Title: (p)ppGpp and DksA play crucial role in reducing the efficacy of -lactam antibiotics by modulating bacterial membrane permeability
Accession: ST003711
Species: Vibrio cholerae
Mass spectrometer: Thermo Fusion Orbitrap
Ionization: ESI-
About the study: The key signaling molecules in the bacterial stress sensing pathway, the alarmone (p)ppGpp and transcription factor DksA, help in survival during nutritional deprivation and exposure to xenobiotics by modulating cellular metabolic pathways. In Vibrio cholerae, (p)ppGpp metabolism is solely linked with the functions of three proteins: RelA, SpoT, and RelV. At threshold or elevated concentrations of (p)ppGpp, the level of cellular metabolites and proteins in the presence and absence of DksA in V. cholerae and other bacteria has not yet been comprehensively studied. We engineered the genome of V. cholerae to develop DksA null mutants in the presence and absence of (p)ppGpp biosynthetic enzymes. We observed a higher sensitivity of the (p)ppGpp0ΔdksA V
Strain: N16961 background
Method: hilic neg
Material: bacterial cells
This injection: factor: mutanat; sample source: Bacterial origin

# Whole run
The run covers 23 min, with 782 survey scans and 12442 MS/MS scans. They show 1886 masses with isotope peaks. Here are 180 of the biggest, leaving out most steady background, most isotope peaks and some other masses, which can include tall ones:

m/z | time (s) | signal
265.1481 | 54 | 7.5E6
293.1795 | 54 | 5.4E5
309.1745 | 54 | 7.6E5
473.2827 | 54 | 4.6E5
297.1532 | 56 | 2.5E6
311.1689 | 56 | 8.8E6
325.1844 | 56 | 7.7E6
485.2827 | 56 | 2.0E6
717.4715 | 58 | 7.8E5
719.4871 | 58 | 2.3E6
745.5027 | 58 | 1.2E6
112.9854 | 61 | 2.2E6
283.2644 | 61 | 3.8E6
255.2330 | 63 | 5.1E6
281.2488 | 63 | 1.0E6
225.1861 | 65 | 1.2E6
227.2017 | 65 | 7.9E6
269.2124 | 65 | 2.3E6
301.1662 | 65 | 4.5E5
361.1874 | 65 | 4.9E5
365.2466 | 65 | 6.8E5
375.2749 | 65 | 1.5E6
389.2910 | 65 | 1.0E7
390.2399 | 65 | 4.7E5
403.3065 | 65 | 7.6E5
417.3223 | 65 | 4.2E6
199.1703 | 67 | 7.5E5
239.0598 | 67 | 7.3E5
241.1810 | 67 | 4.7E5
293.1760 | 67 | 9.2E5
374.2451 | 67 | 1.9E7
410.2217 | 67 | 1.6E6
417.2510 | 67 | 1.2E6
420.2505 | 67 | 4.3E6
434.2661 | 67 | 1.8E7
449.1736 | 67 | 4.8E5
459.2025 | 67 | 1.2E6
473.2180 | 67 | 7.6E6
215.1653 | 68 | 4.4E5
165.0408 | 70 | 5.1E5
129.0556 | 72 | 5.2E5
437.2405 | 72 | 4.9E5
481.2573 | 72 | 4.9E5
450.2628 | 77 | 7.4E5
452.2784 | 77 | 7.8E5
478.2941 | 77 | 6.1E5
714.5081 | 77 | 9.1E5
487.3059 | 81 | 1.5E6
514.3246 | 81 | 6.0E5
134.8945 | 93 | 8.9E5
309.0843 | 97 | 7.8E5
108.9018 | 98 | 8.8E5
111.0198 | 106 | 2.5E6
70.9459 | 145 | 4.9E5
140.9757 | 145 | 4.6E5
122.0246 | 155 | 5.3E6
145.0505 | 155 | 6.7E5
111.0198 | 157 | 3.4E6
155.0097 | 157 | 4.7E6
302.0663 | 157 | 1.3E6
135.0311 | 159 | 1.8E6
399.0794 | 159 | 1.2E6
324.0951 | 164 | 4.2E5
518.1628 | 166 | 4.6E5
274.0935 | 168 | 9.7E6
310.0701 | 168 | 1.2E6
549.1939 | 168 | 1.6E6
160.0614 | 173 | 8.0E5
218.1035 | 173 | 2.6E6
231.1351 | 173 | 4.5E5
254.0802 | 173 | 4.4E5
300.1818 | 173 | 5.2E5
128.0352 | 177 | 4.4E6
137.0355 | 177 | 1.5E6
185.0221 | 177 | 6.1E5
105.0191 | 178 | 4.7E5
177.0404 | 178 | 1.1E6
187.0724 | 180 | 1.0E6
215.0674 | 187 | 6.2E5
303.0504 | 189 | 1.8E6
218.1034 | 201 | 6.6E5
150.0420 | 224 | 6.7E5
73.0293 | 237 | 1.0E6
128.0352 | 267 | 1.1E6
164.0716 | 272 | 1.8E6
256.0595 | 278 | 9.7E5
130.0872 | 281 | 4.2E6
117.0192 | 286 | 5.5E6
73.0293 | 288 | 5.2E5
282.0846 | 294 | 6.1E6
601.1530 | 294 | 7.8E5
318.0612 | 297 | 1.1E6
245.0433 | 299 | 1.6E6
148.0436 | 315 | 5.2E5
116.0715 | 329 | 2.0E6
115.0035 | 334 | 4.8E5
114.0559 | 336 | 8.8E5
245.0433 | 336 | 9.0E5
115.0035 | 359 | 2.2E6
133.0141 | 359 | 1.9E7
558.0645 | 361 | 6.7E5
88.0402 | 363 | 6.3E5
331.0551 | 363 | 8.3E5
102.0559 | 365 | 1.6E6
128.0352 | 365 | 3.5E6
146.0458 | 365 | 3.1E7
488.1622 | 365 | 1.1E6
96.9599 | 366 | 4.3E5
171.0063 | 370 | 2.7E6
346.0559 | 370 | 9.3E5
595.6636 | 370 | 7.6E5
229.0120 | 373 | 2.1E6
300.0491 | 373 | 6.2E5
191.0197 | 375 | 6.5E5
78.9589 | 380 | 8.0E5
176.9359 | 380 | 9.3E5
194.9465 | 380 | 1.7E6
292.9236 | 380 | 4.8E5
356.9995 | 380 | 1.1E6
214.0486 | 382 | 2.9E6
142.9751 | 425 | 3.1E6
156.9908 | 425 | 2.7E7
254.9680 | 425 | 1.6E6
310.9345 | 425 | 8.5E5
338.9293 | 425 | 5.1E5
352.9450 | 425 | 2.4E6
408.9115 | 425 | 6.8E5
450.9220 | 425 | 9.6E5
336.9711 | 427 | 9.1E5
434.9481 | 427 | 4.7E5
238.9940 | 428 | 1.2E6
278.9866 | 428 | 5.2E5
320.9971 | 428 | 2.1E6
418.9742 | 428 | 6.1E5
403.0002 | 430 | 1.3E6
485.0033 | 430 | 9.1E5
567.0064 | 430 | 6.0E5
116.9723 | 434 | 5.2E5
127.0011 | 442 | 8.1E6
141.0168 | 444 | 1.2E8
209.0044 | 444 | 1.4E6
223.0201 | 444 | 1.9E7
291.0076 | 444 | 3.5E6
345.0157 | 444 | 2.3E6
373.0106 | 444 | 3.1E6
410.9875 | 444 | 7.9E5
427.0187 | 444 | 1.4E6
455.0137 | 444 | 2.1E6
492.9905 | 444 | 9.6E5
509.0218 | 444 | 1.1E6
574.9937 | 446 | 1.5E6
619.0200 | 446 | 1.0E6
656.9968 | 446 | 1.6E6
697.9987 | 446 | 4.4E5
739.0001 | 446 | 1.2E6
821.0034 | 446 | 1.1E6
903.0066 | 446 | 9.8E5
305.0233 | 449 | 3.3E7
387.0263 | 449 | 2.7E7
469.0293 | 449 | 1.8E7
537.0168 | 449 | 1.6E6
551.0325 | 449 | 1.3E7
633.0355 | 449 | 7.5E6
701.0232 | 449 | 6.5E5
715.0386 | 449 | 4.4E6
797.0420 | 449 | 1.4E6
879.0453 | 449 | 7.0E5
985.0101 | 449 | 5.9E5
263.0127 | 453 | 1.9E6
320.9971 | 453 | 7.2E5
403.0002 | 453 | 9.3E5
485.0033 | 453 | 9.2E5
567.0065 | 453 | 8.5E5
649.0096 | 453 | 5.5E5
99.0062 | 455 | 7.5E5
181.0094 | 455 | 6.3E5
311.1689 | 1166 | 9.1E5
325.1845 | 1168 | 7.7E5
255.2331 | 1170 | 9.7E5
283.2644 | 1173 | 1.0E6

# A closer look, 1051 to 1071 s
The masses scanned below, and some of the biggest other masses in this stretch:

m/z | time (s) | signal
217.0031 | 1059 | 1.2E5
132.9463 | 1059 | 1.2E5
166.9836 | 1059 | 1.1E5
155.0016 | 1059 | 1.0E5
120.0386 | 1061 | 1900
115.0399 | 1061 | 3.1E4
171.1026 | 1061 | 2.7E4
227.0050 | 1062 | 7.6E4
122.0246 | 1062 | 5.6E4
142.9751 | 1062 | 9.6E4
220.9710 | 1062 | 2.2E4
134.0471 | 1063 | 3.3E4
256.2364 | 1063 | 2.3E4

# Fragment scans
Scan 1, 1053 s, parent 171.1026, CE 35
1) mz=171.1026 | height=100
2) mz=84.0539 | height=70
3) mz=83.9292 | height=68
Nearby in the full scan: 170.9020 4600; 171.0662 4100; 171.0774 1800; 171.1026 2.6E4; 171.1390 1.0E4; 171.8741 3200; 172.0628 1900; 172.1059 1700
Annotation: Ion formula probably C9H15O3-. A better scan would help confirm this.

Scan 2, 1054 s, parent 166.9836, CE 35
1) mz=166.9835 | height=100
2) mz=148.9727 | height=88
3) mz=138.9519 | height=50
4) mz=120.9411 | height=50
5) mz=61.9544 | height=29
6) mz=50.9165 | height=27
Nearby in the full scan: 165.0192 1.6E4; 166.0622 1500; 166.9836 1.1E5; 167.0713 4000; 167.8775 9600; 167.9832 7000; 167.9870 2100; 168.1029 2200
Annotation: Likely inorganic or metal-containing ion. Confidence 0.65.

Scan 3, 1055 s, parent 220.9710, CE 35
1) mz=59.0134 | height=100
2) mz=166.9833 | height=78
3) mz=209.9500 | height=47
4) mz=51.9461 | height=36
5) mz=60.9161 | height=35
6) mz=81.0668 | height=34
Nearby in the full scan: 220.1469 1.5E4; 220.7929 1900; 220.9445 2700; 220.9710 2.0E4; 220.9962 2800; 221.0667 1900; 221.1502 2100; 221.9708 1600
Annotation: Likely inorganic or metal-containing ion. Confidence 0.65.

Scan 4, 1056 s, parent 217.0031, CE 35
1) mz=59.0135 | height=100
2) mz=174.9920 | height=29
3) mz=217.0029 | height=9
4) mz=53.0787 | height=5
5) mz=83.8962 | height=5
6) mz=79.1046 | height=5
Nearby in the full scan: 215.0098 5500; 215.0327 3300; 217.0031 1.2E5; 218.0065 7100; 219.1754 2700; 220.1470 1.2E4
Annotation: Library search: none. Candidate ion formulas, none certain: C4H11O6P2-, score 0.14. Precursor loses C2H2O to 174.9920.

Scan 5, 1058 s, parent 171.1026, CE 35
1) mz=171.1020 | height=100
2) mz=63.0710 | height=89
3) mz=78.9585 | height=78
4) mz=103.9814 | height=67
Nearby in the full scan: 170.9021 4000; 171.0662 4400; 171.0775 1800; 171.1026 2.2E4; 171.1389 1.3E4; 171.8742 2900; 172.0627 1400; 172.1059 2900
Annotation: Ion formula probably C9H15O3-. Much of the strong signal is not assigned to this ion. The spectrum may be mixed.

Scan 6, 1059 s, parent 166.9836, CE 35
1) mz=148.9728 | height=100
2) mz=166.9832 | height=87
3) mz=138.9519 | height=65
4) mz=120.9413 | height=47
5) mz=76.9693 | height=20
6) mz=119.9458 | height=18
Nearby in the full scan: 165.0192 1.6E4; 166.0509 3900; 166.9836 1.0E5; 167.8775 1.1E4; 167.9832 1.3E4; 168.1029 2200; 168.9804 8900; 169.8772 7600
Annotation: Likely inorganic or metal-containing ion. Confidence 0.80.

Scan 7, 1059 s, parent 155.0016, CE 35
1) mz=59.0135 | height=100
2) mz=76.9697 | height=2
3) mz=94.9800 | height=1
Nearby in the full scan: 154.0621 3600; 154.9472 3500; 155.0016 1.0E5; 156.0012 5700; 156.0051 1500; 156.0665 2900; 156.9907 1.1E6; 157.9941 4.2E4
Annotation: Ion formula probably C3H7O5S-. The call may need more than this one scan. Confidence 0.80.
Candidates for C3H8O5S [M-H]-, with the chance of each:
LLQ, O=S(=O)(O)CC(O)CO, p=0.45
2,2-dihydroxypropane-1-sulfonic acid, CC(O)(O)CS(=O)(=O)O, p=0.03
something else, p=0.52
Assigned peaks:
59.0135 = C2H3O2- (CH4O3S lost)

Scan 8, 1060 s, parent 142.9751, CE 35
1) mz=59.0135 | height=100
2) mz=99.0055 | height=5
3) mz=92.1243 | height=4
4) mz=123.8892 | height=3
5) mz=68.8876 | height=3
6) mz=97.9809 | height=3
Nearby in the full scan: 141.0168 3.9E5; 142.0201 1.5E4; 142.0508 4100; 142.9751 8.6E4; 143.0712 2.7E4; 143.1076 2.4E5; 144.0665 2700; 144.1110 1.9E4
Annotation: Ion formula probably C2H4ClO5-. This ion alone may not settle the call. Confidence 0.75. The spectrum may be mixed.

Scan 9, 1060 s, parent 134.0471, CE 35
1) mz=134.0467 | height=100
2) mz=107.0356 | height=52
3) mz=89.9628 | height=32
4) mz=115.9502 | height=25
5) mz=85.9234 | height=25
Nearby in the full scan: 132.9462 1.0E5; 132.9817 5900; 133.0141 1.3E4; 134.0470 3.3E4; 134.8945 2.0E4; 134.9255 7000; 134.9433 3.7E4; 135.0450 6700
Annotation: Ion formula probably C5H4N5-.

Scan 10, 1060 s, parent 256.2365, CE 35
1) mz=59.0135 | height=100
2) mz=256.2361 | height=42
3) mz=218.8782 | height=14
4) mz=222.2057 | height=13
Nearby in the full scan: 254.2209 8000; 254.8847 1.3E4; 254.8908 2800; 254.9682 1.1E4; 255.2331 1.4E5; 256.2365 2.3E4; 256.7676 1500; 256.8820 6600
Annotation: Ion C16H31O2-, likely [M-H]- of C16H32O2; structure open. Confidence 0.88. Likely class: Fatty Acyls. What was isolated is the M+1 isotope of that ion.

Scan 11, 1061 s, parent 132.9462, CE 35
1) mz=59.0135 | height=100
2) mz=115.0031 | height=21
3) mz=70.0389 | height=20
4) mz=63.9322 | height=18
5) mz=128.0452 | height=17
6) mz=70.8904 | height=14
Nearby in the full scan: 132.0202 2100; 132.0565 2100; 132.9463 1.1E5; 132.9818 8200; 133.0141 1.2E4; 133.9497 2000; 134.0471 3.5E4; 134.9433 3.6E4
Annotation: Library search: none. No confident formula.

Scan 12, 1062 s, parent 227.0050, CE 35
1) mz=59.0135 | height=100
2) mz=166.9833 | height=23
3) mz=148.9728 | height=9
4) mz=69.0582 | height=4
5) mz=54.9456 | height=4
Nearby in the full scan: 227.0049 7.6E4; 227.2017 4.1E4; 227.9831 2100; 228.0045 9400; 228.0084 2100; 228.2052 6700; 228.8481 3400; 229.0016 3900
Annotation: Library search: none. Candidate ion formulas, none certain: C6H11O5S2-, score 0.36. Precursor loses C2H4O2 to 166.9833.

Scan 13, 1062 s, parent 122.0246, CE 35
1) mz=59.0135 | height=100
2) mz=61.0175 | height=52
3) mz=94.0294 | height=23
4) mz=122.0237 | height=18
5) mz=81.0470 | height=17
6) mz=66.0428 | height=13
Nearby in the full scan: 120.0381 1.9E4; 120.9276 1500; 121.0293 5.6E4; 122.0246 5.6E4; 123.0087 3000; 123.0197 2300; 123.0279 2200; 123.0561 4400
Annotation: Ion formula C6H4NO2-; adduct and structure open.

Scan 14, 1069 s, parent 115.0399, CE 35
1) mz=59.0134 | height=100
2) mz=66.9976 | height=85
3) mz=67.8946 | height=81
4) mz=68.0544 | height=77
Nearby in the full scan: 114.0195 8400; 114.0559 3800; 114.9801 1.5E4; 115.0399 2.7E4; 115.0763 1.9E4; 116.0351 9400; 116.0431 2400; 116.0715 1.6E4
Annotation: Ion formula probably C5H7O3-. Much of the strong signal is not assigned to this ion. The spectrum may be mixed.

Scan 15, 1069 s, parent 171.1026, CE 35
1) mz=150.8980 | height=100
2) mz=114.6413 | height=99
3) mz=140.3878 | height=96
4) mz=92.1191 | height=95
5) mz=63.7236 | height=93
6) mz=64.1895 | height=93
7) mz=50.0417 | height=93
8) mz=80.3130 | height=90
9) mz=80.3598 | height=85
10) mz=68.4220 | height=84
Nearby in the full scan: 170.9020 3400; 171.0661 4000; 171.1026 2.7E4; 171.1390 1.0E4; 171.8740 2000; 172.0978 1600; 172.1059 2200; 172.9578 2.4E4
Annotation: Ion formula C9H15O3-; adduct and structure open. Much of the strong signal is not assigned to this ion.

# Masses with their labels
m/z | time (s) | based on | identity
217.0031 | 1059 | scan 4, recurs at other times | unknown (perhaps background, or a peak's tail)
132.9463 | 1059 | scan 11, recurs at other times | unknown (perhaps background, or a peak's tail)
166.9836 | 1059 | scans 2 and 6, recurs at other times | probably an inorganic or metal-containing ion (perhaps background, or a peak's tail)
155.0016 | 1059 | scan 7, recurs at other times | tentatively C3H7O5S- (perhaps background, or a peak's tail)
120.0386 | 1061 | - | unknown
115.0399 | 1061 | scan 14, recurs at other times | tentatively C5H7O3- (the spectrum may be mixed) (perhaps background, or a peak's tail)
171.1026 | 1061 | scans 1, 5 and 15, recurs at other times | tentatively C9H15O3- (perhaps background, or a peak's tail)
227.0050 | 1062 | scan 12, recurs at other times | unknown (perhaps background, or a peak's tail)
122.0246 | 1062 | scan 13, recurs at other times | probably C6H4NO2- (perhaps background, or a peak's tail)
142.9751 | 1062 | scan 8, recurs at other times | tentatively C2H4ClO5- (the spectrum may be mixed) (perhaps background, or a peak's tail)
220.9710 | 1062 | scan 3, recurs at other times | probably an inorganic or metal-containing ion (perhaps background, or a peak's tail)
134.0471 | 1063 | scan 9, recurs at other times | tentatively C5H4N5- (perhaps background, or a peak's tail)
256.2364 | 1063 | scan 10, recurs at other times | perhaps an isotope peak of C16H31O2- (perhaps background, or a peak's tail)